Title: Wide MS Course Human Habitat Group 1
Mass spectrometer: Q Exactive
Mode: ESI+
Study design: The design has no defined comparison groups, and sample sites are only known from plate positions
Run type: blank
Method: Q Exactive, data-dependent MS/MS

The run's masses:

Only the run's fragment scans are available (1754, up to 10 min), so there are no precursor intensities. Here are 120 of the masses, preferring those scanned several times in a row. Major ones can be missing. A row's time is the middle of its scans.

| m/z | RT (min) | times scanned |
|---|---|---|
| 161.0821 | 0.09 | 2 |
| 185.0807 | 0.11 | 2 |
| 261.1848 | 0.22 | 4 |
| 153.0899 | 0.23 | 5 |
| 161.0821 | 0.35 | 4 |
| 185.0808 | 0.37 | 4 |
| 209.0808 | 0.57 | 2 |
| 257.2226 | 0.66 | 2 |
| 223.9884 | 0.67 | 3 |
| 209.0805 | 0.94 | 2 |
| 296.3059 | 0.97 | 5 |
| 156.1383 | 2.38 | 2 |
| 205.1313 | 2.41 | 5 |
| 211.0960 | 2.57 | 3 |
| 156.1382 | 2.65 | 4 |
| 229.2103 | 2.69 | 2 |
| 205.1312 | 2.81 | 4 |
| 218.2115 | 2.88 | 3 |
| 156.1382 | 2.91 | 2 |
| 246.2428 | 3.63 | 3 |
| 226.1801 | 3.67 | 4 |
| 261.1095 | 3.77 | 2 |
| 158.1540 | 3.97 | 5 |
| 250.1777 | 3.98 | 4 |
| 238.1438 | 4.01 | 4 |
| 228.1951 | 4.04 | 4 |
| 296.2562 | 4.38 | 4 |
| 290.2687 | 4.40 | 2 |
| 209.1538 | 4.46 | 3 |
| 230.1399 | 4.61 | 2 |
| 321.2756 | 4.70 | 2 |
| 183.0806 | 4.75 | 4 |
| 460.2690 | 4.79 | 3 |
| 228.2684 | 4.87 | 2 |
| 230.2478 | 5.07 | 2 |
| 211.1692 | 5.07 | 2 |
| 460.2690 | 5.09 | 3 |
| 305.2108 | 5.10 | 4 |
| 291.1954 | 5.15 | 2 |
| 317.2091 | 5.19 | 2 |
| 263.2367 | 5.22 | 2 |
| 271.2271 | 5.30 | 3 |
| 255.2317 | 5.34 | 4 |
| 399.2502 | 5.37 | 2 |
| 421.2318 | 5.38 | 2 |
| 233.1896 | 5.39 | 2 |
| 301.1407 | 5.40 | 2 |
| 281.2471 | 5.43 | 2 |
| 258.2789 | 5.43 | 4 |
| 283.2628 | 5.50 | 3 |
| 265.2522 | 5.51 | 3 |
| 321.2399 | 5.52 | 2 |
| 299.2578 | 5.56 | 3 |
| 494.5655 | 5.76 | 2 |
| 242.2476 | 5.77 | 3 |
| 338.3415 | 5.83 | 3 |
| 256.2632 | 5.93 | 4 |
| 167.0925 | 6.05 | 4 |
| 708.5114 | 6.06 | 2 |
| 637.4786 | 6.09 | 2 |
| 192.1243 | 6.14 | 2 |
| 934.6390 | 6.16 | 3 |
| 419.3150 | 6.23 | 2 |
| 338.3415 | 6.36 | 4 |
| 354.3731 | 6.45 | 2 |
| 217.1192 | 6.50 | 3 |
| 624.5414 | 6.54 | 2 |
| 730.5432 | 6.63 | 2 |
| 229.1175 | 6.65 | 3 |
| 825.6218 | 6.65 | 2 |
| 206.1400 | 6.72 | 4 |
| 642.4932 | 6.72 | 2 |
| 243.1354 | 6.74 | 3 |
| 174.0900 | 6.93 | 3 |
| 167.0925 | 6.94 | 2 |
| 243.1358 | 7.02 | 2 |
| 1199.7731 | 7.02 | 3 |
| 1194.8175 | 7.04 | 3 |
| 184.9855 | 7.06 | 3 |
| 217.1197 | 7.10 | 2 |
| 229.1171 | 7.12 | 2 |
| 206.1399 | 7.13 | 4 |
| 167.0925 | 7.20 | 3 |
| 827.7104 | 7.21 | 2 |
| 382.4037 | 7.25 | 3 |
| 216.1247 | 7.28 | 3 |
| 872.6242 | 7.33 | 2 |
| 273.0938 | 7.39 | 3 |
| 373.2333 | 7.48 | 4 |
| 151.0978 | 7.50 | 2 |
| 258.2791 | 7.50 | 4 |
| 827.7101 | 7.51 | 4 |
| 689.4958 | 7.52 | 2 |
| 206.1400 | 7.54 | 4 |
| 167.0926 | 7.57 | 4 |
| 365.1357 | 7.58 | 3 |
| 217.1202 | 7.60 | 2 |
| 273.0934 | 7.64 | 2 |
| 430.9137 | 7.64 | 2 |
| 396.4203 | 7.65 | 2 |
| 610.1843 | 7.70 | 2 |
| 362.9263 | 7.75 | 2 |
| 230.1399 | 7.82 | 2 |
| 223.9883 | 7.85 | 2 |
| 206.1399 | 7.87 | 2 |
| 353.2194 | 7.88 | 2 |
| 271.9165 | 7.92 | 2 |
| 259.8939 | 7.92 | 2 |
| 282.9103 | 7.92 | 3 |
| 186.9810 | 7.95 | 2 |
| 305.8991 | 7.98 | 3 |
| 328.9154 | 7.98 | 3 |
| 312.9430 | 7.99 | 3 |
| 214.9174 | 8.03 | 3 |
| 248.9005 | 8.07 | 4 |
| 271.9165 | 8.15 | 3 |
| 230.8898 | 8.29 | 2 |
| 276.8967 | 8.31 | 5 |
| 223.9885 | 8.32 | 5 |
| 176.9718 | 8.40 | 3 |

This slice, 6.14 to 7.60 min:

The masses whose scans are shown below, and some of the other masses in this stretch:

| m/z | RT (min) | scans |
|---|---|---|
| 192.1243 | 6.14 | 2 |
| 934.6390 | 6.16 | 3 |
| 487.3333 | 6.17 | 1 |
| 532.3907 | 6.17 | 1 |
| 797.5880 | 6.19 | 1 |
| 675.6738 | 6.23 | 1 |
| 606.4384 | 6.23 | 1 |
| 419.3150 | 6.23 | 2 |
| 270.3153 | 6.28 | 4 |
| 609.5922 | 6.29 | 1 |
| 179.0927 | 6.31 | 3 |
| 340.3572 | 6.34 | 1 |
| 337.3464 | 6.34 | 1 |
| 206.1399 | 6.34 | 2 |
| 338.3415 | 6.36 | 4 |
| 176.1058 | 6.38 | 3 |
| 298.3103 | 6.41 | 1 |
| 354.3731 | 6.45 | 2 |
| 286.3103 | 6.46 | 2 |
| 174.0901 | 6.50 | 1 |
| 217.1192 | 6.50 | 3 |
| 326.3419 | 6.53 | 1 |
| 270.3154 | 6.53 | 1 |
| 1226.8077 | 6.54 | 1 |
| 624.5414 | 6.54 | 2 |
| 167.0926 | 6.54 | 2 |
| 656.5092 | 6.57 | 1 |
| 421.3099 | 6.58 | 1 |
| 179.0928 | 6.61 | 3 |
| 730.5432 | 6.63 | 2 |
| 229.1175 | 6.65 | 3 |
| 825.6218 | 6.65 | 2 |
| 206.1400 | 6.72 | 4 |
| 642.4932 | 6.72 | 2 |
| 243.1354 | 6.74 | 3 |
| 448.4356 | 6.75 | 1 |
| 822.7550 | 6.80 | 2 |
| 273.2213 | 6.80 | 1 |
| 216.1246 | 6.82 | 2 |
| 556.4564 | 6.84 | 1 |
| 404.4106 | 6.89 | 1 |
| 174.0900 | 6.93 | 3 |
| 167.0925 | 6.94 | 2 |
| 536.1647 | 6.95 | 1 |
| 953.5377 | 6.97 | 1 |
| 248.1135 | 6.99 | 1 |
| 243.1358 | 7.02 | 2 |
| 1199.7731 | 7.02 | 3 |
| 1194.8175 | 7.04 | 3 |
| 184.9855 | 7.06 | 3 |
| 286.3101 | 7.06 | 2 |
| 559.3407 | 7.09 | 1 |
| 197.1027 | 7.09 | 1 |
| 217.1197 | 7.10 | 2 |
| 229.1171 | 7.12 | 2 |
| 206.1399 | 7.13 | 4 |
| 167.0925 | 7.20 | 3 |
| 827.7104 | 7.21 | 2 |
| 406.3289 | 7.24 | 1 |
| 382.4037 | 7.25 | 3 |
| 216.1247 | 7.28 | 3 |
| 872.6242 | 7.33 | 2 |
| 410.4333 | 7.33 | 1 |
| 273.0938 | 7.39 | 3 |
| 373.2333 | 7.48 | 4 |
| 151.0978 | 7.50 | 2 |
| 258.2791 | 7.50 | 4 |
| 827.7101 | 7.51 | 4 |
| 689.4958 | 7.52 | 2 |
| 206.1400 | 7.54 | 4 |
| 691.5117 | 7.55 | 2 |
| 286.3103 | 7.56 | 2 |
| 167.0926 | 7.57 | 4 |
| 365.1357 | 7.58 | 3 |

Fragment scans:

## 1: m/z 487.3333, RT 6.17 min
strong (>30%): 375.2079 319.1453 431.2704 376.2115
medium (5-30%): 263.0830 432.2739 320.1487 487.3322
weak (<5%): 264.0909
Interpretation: Likely formula C30H47O3P ([M+H]+, ion C30H48O3P+).

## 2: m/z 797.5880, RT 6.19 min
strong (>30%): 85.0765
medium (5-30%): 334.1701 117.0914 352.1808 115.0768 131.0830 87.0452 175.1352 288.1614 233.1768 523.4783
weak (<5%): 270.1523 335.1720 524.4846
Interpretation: By mass alone: 117.0914 C6H13O2+, 85.0765 C4H9N2+.

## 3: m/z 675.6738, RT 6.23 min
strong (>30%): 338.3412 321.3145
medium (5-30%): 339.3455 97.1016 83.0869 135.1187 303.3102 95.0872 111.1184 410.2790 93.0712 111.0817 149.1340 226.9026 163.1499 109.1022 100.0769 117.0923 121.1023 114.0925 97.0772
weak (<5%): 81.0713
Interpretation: Ion formula probably C44H87N2O2+. This ion alone may not settle the call.

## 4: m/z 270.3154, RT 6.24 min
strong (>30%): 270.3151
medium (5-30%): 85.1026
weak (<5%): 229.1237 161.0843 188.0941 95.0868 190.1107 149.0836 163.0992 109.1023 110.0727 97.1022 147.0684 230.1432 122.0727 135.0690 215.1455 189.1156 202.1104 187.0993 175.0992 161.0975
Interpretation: Composition C18H40N+; not identified further.

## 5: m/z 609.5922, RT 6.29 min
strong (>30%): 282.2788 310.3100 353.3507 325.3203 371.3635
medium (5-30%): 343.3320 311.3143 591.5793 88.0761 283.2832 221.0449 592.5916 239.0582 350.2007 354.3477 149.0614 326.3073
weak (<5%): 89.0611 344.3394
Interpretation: Likely formula C38H76N2O3 ([M+H]+, ion C38H77N2O3+).

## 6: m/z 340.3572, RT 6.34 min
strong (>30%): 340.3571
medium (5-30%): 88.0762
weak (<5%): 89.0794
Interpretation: Composition C22H46NO+; not identified further.
Peak formulas, by exact mass:
- 340.3571: C22H46NO+ precursor
- 88.0762: C4H10NO+
Structure candidates for C22H45NO [M+H]+, most likely first:
- Docosanamide, CCCCCCCCCCCCCCCCCCCCCC(N)=O: 0.14
- something else: 0.86

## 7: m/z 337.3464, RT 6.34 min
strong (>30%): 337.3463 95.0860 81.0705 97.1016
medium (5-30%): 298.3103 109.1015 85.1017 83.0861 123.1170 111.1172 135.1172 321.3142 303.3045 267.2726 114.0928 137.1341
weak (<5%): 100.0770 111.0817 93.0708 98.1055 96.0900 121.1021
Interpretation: Ion formula probably C23H45O+.
Peak formulas, by exact mass:
- 337.3463: C23H45O+ precursor
- 303.3045: C22H39+
- 135.1172: C10H15+
- 123.1170: C9H15+
- 121.1021: C9H13+
- 111.1172: C8H15+
- 111.0817: C7H11O+
- 109.1015: C8H13+
- 97.1016: C7H13+
- 95.0860: C7H11+
- 93.0708: C7H9+
- 85.1017: C6H13+
- 83.0861: C6H11+
- 81.0705: C6H9+

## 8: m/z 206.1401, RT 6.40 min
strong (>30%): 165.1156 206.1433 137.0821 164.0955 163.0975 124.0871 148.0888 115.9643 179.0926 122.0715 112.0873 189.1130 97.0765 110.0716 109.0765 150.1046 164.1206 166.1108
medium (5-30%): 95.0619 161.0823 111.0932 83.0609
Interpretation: Mass differences fit C2H7N to 161.0823. By mass alone: 161.0823 C8H9N4+, 124.0871 C6H10N3+, 122.0715 C6H8N3+, 112.0873 C5H10N3+, 110.0716 C5H8N3+, 109.0765 C6H9N2+, 97.0765 C5H9N2+, 83.0609 C4H7N2+. Often a marker: 110.0716 (histidine immonium); isomers are possible.

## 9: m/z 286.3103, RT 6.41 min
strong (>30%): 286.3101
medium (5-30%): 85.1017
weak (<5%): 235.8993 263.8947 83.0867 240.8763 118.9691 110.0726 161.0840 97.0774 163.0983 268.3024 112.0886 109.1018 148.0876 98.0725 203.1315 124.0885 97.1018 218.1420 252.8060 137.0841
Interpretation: Ion formula probably C18H40NO+.

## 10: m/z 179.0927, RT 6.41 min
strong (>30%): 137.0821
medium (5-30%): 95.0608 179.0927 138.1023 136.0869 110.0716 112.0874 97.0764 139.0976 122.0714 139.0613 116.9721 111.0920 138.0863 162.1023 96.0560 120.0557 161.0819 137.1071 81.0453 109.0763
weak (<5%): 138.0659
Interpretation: Likely formula C8H10N4O ([M+H]+, ion C8H11N4O+).
Peak formulas, by exact mass:
- 179.0927: C8H11N4O+ precursor
- 161.0819: C8H9N4+ (loss of H2O)
- 139.0613: C5H7N4O+ (loss of C3H4)
- 138.0659: C6H8N3O+ (loss of C2H3N)
- 137.0821: C6H9N4+ (loss of C2H2O)
- 136.0869: C7H10N3+ (loss of HNCO)
- 122.0714: C6H8N3+ (loss of C2H3NO)
- 120.0557: C6H6N3+ (loss of C2H5NO)
- 112.0874: C5H10N3+ (loss of C3HNO)
- 111.0920: C6H11N2+ (loss of C2N2O)
- 110.0716: C5H8N3+ (loss of C3H3NO)
- 109.0763: C6H9N2+ (loss of C2H2N2O)
- 97.0764: C5H9N2+ (loss of C3H2N2O)
- 96.0560: C4H6N3+ (loss of C4H5NO)
- 95.0608: C5H7N2+ (loss of C3H4N2O)
- 81.0453: C4H5N2+ (loss of C4H6N2O)

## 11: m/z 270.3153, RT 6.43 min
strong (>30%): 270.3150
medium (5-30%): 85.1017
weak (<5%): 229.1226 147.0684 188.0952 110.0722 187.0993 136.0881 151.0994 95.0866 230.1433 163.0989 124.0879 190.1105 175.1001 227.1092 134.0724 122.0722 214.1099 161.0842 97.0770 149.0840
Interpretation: Composition C18H40N+; not identified further.

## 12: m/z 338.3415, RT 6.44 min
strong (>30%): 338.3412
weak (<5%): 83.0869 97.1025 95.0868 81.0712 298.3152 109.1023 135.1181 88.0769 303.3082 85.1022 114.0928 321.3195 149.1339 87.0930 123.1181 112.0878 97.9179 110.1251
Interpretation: Composition C22H44NO+; not identified further. This scan alone may not settle the call.

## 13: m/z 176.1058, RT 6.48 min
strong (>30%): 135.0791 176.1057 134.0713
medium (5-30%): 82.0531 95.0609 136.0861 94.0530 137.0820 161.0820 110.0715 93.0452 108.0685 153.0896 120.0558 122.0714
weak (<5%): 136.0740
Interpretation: By mass alone: 134.0713 C7H8N3+, 122.0714 C6H8N3+, 120.0558 C6H6N3+, 110.0715 C5H8N3+.

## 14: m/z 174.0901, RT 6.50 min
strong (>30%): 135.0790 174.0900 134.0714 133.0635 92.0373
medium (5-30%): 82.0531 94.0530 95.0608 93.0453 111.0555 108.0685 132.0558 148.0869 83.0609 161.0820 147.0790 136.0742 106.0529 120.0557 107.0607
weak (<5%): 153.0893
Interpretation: By mass alone: 134.0714 C7H8N3+, 132.0558 C7H6N3+, 120.0557 C6H6N3+, 107.0607 C6H7N2+.

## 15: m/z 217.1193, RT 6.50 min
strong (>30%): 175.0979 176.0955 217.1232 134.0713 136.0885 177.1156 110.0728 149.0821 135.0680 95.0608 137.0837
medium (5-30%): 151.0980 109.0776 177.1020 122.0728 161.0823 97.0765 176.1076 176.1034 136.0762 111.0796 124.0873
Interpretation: By mass alone: 161.0823 C8H9N4+, 151.0980 C7H11N4+, 134.0713 C7H8N3+, 124.0873 C6H10N3+, 97.0765 C5H9N2+, 95.0608 C5H7N2+.

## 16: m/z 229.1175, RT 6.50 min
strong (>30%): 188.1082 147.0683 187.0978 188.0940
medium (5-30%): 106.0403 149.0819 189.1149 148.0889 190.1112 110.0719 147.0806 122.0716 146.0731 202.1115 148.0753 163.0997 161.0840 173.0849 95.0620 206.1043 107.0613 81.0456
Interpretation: By mass alone: 122.0716 C6H8N3+, 110.0719 C5H8N3+, 107.0613 C6H7N2+, 106.0403 C5H4N3+. Often a marker: 110.0719 (histidine immonium); isomers are possible.

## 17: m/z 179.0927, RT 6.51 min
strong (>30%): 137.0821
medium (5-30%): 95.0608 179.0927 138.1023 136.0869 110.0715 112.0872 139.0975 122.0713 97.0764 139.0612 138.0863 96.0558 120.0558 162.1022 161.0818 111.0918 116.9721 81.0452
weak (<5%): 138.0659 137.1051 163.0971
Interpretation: Likely formula C8H10N4O ([M+H]+, ion C8H11N4O+).
Peak formulas, by exact mass:
- 179.0927: C8H11N4O+ precursor
- 161.0818: C8H9N4+ (loss of H2O)
- 139.0612: C5H7N4O+ (loss of C3H4)
- 138.0659: C6H8N3O+ (loss of C2H3N)
- 137.0821: C6H9N4+ (loss of C2H2O)
- 136.0869: C7H10N3+ (loss of HNCO)
- 122.0713: C6H8N3+ (loss of C2H3NO)
- 120.0558: C6H6N3+ (loss of C2H5NO)
- 112.0872: C5H10N3+ (loss of C3HNO)
- 111.0918: C6H11N2+ (loss of C2N2O)
- 110.0715: C5H8N3+ (loss of C3H3NO)
- 97.0764: C5H9N2+ (loss of C3H2N2O)
- 96.0558: C4H6N3+ (loss of C4H5NO)
- 95.0608: C5H7N2+ (loss of C3H4N2O)
- 81.0452: C4H5N2+ (loss of C4H6N2O)

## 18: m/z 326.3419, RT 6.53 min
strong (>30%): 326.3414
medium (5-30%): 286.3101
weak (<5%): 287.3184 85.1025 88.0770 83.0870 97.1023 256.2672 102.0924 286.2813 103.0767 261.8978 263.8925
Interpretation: Composition C21H44NO+; not identified further. This scan alone may not settle the call.

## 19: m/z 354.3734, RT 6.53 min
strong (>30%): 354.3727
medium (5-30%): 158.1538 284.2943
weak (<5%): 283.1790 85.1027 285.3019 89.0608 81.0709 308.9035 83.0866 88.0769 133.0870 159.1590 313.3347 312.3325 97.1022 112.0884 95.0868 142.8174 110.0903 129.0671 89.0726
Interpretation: Likely formula C23H47NO ([M+H]+, ion C23H48NO+).

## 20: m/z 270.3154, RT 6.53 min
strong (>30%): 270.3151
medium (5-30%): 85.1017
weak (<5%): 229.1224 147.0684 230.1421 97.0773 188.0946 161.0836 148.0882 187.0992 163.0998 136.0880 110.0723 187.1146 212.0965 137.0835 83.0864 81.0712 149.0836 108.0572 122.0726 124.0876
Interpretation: Composition C18H40N+; not identified further.

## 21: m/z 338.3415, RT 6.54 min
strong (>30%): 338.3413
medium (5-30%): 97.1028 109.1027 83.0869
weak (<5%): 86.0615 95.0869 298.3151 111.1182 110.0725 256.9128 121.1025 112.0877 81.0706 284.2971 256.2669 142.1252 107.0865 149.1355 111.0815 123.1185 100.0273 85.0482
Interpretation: Composition C22H44NO+; not identified further.

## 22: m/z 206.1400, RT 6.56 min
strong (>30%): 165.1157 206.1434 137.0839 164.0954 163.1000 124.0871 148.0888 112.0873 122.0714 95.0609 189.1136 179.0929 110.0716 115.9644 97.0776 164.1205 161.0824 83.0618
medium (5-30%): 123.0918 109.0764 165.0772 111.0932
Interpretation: Mass differences fit NH3 to 189.1136, C2H7N to 161.0824. By mass alone: 161.0824 C8H9N4+, 124.0871 C6H10N3+, 123.0918 C7H11N2+, 122.0714 C6H8N3+, 112.0873 C5H10N3+, 110.0716 C5H8N3+, 109.0764 C6H9N2+, 95.0609 C5H7N2+. Often a marker: 110.0716 (histidine immonium); isomers are possible.

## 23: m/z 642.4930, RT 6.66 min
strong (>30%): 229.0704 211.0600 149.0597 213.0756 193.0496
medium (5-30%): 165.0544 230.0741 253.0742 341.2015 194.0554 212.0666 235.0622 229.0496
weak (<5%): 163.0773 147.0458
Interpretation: Ion formula probably C36H68NO8+.
Peak formulas, by exact mass:
- 229.0704: C10H13O6+
- 229.0496: C13H9O4+
- 213.0756: C10H13O5+
- 211.0600: C10H11O5+
- 193.0496: C10H9O4+
- 165.0544: C9H9O3+
- 149.0597: C9H9O2+
Structure candidates for C36H64O8 [M+NH4]+, most likely first:
- CC(C)CCCCCCCCCCOC(=O)C1CC(C(=O)O)C(C(=O)O)CC1C(=O)OCCCCCCCCCCC(C)C: 0.11
- something else: 0.89

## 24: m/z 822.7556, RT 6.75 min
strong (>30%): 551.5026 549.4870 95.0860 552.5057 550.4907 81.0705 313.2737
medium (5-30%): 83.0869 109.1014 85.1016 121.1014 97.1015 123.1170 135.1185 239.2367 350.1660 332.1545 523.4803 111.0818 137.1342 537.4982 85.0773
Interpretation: triacylglycerol; TG 48:1; C51H96O6; [M+NH4]+.
Peak formulas, by exact mass:
- 313.2737: C19H37O3+
- 239.2367: C16H31O+
- 123.1170: C9H15+
- 121.1014: C9H13+
- 111.0818: C7H11O+
- 109.1014: C8H13+
- 97.1015: C7H13+
- 95.0860: C7H11+
- 85.1016: C6H13+
- 81.0705: C6H9+

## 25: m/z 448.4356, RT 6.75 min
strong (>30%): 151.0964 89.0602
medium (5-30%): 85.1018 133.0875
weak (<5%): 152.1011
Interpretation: Likely formula C26H54O4 ([M+NH4]+, ion C26H58NO4+).
Peak formulas, by exact mass:
- 151.0964: C6H15O4+
- 85.1018: C6H13+

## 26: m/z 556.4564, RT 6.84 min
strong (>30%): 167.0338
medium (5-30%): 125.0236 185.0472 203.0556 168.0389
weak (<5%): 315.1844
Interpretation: Ion formula probably C32H62NO6+.
Peak formulas, by exact mass:
- 203.0556: C8H11O6+
- 167.0338: C8H7O4+
- 125.0236: C6H5O3+

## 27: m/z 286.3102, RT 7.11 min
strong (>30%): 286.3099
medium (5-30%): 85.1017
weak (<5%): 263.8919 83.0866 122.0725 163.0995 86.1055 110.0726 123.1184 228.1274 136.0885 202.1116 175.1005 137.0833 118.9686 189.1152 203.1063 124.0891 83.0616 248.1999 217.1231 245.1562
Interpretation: Ion formula probably C18H40NO+.
Peak formulas, by exact mass:
- 286.3099: C18H40NO+ precursor
- 85.1017: C6H13+
- 83.0866: C6H11+

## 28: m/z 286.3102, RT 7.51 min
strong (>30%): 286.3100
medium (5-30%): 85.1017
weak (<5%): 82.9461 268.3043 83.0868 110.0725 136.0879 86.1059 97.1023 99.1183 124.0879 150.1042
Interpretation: Composition C18H40NO+; not identified further.
Peak formulas, by exact mass:
- 286.3100: C18H40NO+ precursor
- 97.1023: C7H13+
- 85.1017: C6H13+

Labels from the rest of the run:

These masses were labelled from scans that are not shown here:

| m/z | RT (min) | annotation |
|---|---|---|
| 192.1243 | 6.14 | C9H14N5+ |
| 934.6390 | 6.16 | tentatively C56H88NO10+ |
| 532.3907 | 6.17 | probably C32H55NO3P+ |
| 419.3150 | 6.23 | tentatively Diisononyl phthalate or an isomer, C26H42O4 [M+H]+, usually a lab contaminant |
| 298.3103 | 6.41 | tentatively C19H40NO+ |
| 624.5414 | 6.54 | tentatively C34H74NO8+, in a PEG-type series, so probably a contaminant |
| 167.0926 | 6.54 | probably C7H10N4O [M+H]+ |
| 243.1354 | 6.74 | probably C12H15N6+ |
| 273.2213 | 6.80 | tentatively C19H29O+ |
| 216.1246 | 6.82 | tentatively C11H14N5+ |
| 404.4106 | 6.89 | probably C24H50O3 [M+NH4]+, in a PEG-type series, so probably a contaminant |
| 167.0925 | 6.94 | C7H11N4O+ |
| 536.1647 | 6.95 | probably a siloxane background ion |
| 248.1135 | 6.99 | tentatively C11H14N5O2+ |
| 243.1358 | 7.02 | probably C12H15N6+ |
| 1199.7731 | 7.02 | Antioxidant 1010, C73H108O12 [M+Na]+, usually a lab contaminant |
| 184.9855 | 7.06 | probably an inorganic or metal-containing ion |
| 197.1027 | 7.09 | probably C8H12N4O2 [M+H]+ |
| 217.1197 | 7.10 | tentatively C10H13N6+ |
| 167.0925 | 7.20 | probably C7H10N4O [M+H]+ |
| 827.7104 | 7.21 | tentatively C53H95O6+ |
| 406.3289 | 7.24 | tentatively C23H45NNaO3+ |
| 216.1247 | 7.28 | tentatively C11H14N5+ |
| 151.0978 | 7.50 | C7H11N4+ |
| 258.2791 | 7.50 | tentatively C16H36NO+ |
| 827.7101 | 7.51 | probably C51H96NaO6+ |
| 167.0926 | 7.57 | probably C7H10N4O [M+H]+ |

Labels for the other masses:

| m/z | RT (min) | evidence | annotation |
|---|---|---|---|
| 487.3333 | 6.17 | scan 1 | probably C30H47O3P [M+H]+ |
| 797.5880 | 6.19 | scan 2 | no label |
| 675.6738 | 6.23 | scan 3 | tentatively C44H87N2O2+ |
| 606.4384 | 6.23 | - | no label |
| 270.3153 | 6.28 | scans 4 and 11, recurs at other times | probably C18H40N+ (perhaps background, or a peak's tail) |
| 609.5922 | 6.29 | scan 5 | probably C38H76N2O3 [M+H]+ |
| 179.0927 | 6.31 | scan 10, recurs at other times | probably C8H10N4O [M+H]+ (perhaps background, or a peak's tail) |
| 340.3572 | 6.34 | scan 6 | C22H46NO+ |
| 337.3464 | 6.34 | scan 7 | tentatively C23H45O+ |
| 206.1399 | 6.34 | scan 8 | no label |
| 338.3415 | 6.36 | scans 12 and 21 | probably C22H44NO+ |
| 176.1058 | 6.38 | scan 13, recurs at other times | no label (perhaps background, or a peak's tail) |
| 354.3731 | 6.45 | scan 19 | probably C23H47NO [M+H]+ |
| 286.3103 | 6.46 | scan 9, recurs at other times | tentatively C18H40NO+ (perhaps background, or a peak's tail) |
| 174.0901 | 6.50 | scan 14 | no label |
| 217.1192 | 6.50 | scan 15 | no label |
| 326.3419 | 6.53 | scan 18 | probably C21H44NO+ |
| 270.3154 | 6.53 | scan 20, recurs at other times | probably C18H40N+ (perhaps background, or a peak's tail) |
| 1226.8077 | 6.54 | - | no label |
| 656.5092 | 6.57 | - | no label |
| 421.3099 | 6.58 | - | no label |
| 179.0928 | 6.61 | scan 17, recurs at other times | probably C8H10N4O [M+H]+ (perhaps background, or a peak's tail) |
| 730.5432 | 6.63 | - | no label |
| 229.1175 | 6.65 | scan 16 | no label |
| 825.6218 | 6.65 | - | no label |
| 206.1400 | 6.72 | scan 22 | no label |
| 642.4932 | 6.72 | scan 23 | tentatively C36H68NO8+ |
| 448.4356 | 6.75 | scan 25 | probably C26H54O4 [M+NH4]+, in a PEG-type series, so probably a contaminant |
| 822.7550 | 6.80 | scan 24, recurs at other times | TG 48:1, C51H96O6 [M+NH4]+ (perhaps background, or a peak's tail) |
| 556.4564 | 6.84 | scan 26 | tentatively C32H62NO6+ |
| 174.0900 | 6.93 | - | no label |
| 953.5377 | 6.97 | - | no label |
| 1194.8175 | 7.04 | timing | probably [M+NH4]+ of the molecule that gives 1199.7731 (Antioxidant 1010), usually a lab contaminant |
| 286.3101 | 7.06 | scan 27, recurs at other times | tentatively C18H40NO+ (perhaps background, or a peak's tail) |
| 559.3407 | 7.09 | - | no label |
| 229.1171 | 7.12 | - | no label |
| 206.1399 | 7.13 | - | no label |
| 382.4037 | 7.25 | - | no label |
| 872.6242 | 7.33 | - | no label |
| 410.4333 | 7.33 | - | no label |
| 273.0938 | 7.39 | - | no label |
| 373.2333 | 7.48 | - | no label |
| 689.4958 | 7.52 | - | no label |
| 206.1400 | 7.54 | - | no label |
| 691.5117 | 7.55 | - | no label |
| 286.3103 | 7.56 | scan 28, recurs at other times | C18H40NO+ (perhaps background, or a peak's tail) |
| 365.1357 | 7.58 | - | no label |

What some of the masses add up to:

- At 7.02 min, 2 masses probably come from one molecule, Antioxidant 1010 (C73H108O12), usually a lab contaminant: 1199.7731 [M+Na]+ and 1194.8175 [M+NH4]+.